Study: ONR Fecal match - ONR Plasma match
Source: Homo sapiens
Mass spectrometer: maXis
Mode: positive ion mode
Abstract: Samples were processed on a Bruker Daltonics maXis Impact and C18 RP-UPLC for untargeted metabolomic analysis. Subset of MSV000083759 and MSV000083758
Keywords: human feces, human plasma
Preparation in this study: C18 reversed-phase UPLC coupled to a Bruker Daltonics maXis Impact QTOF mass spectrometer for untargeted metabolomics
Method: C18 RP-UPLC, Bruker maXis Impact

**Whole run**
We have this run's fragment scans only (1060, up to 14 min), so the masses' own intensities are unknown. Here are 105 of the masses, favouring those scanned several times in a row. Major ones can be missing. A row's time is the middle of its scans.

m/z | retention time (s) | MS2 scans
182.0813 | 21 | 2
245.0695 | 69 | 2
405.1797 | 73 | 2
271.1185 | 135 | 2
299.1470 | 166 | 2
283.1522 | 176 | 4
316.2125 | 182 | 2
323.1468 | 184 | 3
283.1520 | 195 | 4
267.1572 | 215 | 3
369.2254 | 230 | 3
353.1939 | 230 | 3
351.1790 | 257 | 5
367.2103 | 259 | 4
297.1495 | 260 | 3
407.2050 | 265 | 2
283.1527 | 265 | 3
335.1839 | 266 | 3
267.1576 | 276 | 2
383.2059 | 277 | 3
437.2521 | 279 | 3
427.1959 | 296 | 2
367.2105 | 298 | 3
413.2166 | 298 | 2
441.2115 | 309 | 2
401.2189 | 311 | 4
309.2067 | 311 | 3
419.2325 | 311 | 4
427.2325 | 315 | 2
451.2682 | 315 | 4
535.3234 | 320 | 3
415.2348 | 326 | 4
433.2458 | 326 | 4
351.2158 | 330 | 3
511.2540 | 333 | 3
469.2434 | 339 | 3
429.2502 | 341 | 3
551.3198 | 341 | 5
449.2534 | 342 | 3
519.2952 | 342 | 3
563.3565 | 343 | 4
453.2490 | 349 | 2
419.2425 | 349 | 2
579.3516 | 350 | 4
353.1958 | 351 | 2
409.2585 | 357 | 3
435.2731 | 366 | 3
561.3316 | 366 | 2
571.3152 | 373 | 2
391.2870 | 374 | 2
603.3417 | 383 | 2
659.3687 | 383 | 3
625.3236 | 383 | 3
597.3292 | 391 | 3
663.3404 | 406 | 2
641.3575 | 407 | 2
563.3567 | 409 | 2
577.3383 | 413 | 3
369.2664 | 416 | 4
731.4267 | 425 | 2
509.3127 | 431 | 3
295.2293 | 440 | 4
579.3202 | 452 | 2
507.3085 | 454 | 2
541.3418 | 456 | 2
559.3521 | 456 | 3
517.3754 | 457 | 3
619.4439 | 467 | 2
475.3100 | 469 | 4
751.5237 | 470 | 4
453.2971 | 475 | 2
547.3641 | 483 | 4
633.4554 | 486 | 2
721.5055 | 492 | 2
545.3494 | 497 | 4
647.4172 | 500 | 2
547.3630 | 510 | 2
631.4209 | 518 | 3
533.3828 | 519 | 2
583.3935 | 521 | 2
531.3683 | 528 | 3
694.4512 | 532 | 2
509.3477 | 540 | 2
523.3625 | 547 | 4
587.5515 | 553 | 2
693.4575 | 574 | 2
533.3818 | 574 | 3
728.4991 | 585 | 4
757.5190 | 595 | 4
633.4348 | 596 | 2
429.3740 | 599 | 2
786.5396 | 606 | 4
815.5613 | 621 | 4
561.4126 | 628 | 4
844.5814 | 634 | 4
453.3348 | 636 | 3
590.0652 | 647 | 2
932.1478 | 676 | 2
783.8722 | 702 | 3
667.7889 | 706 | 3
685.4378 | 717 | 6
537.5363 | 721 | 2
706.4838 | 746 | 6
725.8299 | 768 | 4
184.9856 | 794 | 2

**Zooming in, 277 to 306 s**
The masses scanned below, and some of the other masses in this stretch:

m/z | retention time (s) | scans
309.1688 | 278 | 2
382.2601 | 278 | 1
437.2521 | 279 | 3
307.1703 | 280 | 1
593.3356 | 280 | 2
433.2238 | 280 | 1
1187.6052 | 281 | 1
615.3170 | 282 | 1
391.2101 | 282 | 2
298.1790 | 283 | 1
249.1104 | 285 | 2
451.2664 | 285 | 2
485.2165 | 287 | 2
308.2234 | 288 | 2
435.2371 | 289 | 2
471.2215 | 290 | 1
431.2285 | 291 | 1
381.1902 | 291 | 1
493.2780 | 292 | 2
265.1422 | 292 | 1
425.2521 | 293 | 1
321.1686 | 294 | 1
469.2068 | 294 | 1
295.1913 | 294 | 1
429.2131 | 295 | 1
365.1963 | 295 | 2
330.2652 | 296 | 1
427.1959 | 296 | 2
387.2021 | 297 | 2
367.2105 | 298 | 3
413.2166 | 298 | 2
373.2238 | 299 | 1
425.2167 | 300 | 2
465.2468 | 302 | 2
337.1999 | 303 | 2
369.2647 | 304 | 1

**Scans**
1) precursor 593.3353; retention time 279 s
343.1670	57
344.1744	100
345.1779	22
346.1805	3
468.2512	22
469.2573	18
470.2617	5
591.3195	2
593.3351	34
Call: C33H45N4O6+; most likely C33H44N4O6 as [M+H]+. No structure assigned. Class: Tetrapyrroles and derivatives.
Assigned peaks:
593.3351 = C33H45N4O6+ precursor
469.2573 = C28H37O6+
Candidates for C33H44N4O6 [M+H]+, with the chance of each:
CCC1=C(C)C(Cc2[nH]c(C=C3N=C(CC4NC(=O)C(C)C4CC)C(C)=C3CCC(=O)O)c(CCC(=O)O)c2C)NC1=O (in silico) (0.16)
something else (0.84)

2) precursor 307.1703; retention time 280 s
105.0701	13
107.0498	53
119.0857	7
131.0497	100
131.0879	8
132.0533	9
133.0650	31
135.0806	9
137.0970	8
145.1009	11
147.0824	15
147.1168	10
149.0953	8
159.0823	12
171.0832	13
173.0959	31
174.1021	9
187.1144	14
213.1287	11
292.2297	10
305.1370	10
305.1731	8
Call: Ion formula C21H23O2+; adduct and structure open.
Assigned peaks:
213.1287 = C15H17O+ (C6H6O lost)
187.1144 = C13H15O+
173.0959 = C12H13O+
159.0823 = C11H11O+
149.0953 = C10H13O+
147.1168 = C11H15+
147.0824 = C10H11O+
145.1009 = C11H13+
137.0970 = C9H13O+
135.0806 = C9H11O+
133.0650 = C9H9O+
131.0879 = C10H11+
131.0497 = C9H7O+
119.0857 = C9H11+
107.0498 = C7H7O+
105.0701 = C8H9+

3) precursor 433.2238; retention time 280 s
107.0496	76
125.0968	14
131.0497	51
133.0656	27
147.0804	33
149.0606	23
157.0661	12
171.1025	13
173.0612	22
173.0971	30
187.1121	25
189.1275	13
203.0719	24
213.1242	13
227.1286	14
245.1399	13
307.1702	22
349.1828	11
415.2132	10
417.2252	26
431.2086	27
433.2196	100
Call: C24H33O7+; most likely C24H32O7 as [M+H]+. No structure assigned. This scan alone may not settle the call.
Assigned peaks:
433.2196 = C24H33O7+ precursor
415.2132 = C24H31O6+ (H2O lost)
349.1828 = C23H25O3+
307.1702 = C21H23O2+
245.1399 = C12H21O5+
227.1286 = C12H19O4+
203.0719 = C12H11O3+
189.1275 = C13H17O+
187.1121 = C13H15O+
173.0971 = C12H13O+
173.0612 = C11H9O2+
171.1025 = C9H15O3+
157.0661 = C11H9O+
149.0606 = C9H9O2+
147.0804 = C10H11O+
133.0656 = C9H9O+
131.0497 = C9H7O+
125.0968 = C8H13O+
107.0496 = C7H7O+

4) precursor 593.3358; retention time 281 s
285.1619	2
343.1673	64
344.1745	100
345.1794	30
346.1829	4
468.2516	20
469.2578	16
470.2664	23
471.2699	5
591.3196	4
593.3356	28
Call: C33H45N4O6+; most likely C33H44N4O6 as [M+H]+. No structure assigned. This scan alone may not settle the call.
Assigned peaks:
593.3356 = C33H45N4O6+ precursor
469.2578 = C28H37O6+
Candidates for C33H44N4O6 [M+H]+, with the chance of each:
CCC1=C(C)C(=O)NC1CC1=NC(=Cc2[nH]c(CC3NC(=O)C(CC)C3C)c(C)c2CCC(=O)O)C(CCC(=O)O)=C1C (in silico) (0.10)
CCC=C(C)C(Cc1[nH]c(C=C2N=C(CC3NC(=O)C(C)=C3CC)C(C)=C2CCC(=O)O)c(CCC(=O)O)c1C)NC=O (0.03)
something else (0.87)

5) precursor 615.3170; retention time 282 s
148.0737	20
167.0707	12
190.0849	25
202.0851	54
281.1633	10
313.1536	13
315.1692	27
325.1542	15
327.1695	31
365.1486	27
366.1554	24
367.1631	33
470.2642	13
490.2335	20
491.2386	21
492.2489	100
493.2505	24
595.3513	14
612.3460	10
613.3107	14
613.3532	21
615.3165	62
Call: Elutes with scan 1, and the two masses fit one molecule, C33H44N4O6, as [M+H]+ there and [M+Na]+ here. [M+Na]+ of C33H44N4O6; best candidate, uncertain: Urobilinogen, CCC1=C(C)C(Cc2[nH]c(Cc3[nH]c(CC4NC(=O)C(C)=C4CC)c(C)c3CCC(=O)O)c(CCC(=O)O)c2C)NC1=O. Class: Tetrapyrroles and derivatives.
Assigned peaks:
615.3165 = C33H44N4NaO6+ precursor
167.0707 = C9H11O3+
Candidates for C33H44N4O6 [M+Na]+, with the chance of each:
Urobilinogen, CCC1=C(C)C(Cc2[nH]c(Cc3[nH]c(CC4NC(=O)C(C)=C4CC)c(C)c3CCC(=O)O)c(CCC(=O)O)c2C)NC1=O (0.52)
CCC1=C(C)C(Cc2[nH]c(Cc3[nH]c(CC4NC(=O)C(CC)=C4C)c(C)c3CCC(=O)O)c(CCC(=O)O)c2C)NC1=O (0.07)
something else (0.41)

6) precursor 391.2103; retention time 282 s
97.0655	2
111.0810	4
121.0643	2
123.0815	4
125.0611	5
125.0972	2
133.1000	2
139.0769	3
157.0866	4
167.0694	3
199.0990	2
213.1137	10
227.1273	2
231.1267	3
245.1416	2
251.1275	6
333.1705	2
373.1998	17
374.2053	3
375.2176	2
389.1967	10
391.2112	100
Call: Best ion formula, uncertain: C22H31O6+.
Assigned peaks:
391.2112 = C22H31O6+ precursor
373.1998 = C22H29O5+ (H2O lost)
333.1705 = C19H25O5+ (C3H6O lost)
251.1275 = C14H19O4+
245.1416 = C12H21O5+
227.1273 = C12H19O4+
213.1137 = C11H17O4+
199.0990 = C10H15O4+
167.0694 = C9H11O3+
157.0866 = C8H13O3+
139.0769 = C8H11O2+
133.1000 = C10H13+
125.0972 = C8H13O+
125.0611 = C7H9O2+
123.0815 = C8H11O+
121.0643 = C8H9O+
111.0810 = C7H11O+
97.0655 = C6H9O+
Candidates for C22H30O6 [M+H]+, with the chance of each:
Cc1c(C)c2c(c3c1OC(C)(CCC(=O)O)CC3)CCC(C)(CCC(=O)O)O2 (0.11)
CC1(C)CC(=O)C(=C(O)CCCCC(O)=C2C(=O)CC(C)(C)CC2=O)C(=O)C1 (0.06)
something else (0.83)

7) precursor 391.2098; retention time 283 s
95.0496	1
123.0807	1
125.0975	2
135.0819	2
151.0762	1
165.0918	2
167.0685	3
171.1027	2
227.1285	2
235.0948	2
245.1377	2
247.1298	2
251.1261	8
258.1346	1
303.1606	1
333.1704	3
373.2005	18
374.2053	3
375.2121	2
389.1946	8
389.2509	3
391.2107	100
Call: Best ion formula, uncertain: C20H32NaO6+. This scan alone may not settle the call.
Assigned peaks:
391.2107 = C20H32NaO6+ precursor
373.2005 = C20H30NaO5+ (H2O lost)
247.1298 = C13H20NaO3+
171.1027 = C9H15O3+
167.0685 = C7H12NaO3+
165.0918 = C10H13O2+
151.0762 = C9H11O2+
135.0819 = C9H11O+
125.0975 = C8H13O+
123.0807 = C8H11O+
95.0496 = C6H7O+

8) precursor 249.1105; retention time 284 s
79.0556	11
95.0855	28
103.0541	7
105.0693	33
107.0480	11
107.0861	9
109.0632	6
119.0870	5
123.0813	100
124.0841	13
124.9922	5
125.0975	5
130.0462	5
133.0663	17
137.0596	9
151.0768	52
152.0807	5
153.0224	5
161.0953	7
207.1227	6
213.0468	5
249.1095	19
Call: C12H18NaO4+; most likely C12H18O4 as [M+Na]+. No structure assigned. This ion alone may not settle the call.
Assigned peaks:
249.1095 = C12H18NaO4+ precursor
151.0768 = C9H11O2+ (C3H7NaO2 lost)
133.0663 = C9H9O+
125.0975 = C8H13O+
123.0813 = C8H11O+
119.0870 = C9H11+
109.0632 = C5H10NaO+
107.0861 = C8H11+
95.0855 = C7H11+
79.0556 = C6H7+

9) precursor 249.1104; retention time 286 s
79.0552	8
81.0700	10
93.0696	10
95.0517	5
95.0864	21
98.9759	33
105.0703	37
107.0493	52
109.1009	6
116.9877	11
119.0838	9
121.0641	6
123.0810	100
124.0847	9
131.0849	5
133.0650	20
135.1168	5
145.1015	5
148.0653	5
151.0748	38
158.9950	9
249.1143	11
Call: C12H18NaO4+; most likely C12H18O4 as [M+Na]+. No structure assigned. This ion alone may not settle the call.
Assigned peaks:
145.1015 = C11H13+
133.0650 = C9H9O+
123.0810 = C8H11O+
107.0493 = C7H7O+
105.0703 = C8H9+
95.0864 = C7H11+
81.0700 = C6H9+
79.0552 = C6H7+

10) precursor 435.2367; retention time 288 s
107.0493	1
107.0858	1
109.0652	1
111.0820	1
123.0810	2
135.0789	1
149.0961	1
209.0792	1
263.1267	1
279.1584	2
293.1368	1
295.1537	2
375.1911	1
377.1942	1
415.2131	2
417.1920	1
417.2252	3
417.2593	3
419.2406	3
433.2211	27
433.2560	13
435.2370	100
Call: Best ion formula, uncertain: C22H36NaO7+.

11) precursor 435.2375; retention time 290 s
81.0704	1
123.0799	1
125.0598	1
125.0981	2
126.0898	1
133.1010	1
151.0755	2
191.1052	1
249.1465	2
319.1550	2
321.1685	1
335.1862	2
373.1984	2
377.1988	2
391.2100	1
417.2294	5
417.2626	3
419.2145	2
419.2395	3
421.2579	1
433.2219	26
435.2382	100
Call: Best ion formula, uncertain: C22H36NaO7+. This scan alone may not settle the call.

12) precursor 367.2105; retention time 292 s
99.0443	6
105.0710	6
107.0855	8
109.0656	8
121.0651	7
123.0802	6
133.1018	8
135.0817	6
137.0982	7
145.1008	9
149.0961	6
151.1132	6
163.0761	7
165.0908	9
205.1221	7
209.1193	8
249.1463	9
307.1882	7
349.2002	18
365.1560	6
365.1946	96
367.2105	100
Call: Best ion formula, uncertain: C20H31O6+.

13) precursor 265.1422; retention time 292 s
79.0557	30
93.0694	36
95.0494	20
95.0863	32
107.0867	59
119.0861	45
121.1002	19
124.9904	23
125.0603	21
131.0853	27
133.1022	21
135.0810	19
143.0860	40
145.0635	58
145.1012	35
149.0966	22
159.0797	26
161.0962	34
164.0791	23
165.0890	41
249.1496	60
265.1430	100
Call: Ion formula C15H21O4+; adduct and structure open.
Assigned peaks:
265.1430 = C15H21O4+ precursor
161.0962 = C11H13O+
159.0797 = C11H11O+
149.0966 = C10H13O+
145.1012 = C11H13+
145.0635 = C10H9O+
143.0860 = C11H11+
135.0810 = C9H11O+
133.1022 = C10H13+
131.0853 = C10H11+
125.0603 = C7H9O2+
121.1002 = C9H13+
119.0861 = C9H11+
107.0867 = C8H11+
95.0863 = C7H11+
95.0494 = C6H7O+
93.0694 = C7H9+
79.0557 = C6H7+
Candidates for C15H22O5 [M+H-H2O]+, with the chance of each:
artemisinin, CC1CCC2C(C)C(=O)OC3OC4(C)CCC1C32OO4 (0.16)
CC(C)C1CCC2(C)CC3OOC12C(OO)C=C3C=O (0.04)
something else (0.80)

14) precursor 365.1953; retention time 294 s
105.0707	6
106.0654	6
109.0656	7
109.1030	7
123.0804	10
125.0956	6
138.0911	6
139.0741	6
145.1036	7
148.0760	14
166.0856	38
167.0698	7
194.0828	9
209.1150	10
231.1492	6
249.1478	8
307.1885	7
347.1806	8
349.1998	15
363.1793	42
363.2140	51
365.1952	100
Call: Best ion formula, uncertain: C20H29O6+. The call may need more than this one scan.

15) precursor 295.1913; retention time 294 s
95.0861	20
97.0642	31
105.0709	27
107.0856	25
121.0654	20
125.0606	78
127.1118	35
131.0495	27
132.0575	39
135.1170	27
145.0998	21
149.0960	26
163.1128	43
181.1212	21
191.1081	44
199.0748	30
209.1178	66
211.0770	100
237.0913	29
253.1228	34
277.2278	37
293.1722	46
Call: Best ion formula, uncertain: C17H27O4+.
Assigned peaks:
209.1178 = C12H17O3+ (C5H10O lost)
191.1081 = C12H15O2+
181.1212 = C11H17O2+
163.1128 = C11H15O+
149.0960 = C10H13O+
145.0998 = C11H13+
135.1170 = C10H15+
131.0495 = C9H7O+
127.1118 = C8H15O+
125.0606 = C7H9O2+
121.0654 = C8H9O+
107.0856 = C8H11+
105.0709 = C8H9+
97.0642 = C6H9O+
95.0861 = C7H11+

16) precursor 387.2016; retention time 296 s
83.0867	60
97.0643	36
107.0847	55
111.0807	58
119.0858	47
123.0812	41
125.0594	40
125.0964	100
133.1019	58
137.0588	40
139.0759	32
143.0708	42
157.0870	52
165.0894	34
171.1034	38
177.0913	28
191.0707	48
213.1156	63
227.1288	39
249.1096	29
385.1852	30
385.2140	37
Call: Best ion formula, uncertain: C19H31O8+. This scan alone may not settle the call.
Assigned peaks:
227.1288 = C12H19O4+
191.0707 = C11H11O3+
177.0913 = C11H13O2+
171.1034 = C9H15O3+
157.0870 = C8H13O3+
143.0708 = C7H11O3+
139.0759 = C8H11O2+
137.0588 = C8H9O2+
133.1019 = C10H13+
125.0964 = C8H13O+
125.0594 = C7H9O2+
123.0812 = C8H11O+
119.0858 = C9H11+
111.0807 = C7H11O+
107.0847 = C8H11+
97.0643 = C6H9O+
83.0867 = C6H11+

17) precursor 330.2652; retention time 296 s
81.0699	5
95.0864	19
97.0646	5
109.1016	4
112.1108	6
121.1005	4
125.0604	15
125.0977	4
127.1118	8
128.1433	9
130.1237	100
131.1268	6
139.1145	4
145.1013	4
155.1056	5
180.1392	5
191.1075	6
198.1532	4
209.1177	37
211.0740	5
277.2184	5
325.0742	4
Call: Best ion formula, uncertain: C18H36NO4+.
Assigned peaks:
277.2184 = C18H29O2+ (2 H2O + NH3 lost)
180.1392 = C11H18NO+
155.1056 = C9H15O2+
130.1237 = C7H16NO+
128.1433 = C8H18N+
127.1118 = C8H15O+
125.0977 = C8H13O+
125.0604 = C7H9O2+
121.1005 = C9H13+
112.1108 = C7H14N+
109.1016 = C8H13+
97.0646 = C6H9O+
95.0864 = C7H11+
81.0699 = C6H9+

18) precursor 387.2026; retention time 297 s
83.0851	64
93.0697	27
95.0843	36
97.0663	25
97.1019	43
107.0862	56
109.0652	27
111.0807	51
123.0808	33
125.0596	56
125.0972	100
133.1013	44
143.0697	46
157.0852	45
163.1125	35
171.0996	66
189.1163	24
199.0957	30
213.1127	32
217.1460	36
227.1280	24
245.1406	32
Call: Best ion formula, uncertain: C19H31O8+. This scan alone may not settle the call.
Assigned peaks:
245.1406 = C12H21O5+
227.1280 = C12H19O4+
217.1460 = C11H21O4+
213.1127 = C11H17O4+
199.0957 = C10H15O4+
163.1125 = C11H15O+
157.0852 = C8H13O3+
143.0697 = C7H11O3+
133.1013 = C10H13+
125.0972 = C8H13O+
125.0596 = C7H9O2+
123.0808 = C8H11O+
111.0807 = C7H11O+
109.0652 = C7H9O+
107.0862 = C8H11+
97.1019 = C7H13+
97.0663 = C6H9O+
95.0843 = C7H11+
93.0697 = C7H9+
83.0851 = C6H11+

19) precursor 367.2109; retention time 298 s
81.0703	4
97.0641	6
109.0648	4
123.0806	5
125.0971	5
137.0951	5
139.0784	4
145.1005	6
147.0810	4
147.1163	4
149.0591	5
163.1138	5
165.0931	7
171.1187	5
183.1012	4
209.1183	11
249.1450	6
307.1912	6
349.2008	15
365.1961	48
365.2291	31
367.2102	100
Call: Best ion formula, uncertain: C20H31O6+.

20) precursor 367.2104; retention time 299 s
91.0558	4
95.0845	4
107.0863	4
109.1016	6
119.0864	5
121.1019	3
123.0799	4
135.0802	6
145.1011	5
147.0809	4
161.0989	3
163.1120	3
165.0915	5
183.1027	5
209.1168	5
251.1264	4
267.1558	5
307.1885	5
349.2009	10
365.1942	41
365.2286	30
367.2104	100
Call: Best ion formula, uncertain: C18H32NaO6+. This scan alone may not settle the call.

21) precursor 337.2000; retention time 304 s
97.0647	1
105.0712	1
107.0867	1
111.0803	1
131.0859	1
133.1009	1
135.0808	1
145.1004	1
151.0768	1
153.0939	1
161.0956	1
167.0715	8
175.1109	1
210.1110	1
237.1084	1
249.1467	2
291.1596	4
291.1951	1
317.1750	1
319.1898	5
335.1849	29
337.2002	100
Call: C17H30NaO5+; most likely C17H30O5 as [M+Na]+. No structure assigned.

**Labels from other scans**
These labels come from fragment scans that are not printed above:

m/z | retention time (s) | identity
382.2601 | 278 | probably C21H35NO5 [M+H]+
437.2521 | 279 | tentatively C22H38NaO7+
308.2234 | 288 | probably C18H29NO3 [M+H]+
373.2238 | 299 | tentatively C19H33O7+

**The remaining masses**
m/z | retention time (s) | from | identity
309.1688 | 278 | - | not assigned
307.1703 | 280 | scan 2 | C21H23O2+
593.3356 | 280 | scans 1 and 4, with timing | probably [M+H]+ of the molecule that gives 615.3170 (tentatively Urobilinogen)
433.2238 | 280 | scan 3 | probably C24H32O7 [M+H]+
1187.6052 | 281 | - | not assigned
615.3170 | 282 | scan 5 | tentatively Urobilinogen, C33H44N4O6 [M+Na]+
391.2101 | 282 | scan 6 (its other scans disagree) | tentatively C22H31O6+
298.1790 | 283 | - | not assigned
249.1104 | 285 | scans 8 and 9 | probably C12H18O4 [M+Na]+
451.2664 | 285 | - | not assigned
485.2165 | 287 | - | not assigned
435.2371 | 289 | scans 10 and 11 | tentatively C22H36NaO7+
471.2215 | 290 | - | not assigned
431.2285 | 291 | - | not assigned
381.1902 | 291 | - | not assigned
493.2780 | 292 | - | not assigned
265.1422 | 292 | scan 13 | C15H21O4+
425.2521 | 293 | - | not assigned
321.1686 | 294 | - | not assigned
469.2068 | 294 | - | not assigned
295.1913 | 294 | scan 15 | tentatively C17H27O4+
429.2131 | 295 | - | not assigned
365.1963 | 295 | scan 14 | tentatively C20H29O6+
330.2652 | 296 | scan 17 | tentatively C18H36NO4+
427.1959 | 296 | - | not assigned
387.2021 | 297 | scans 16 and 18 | tentatively C19H31O8+
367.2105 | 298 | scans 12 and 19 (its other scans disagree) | tentatively C20H31O6+
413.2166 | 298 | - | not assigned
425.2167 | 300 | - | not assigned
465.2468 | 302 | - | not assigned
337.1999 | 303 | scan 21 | probably C17H30O5 [M+Na]+
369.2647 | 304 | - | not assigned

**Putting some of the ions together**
- At 282 s, 2 masses probably come from one molecule, tentatively Urobilinogen (C33H44N4O6): 615.3170 [M+Na]+ and 593.3356 [M+H]+.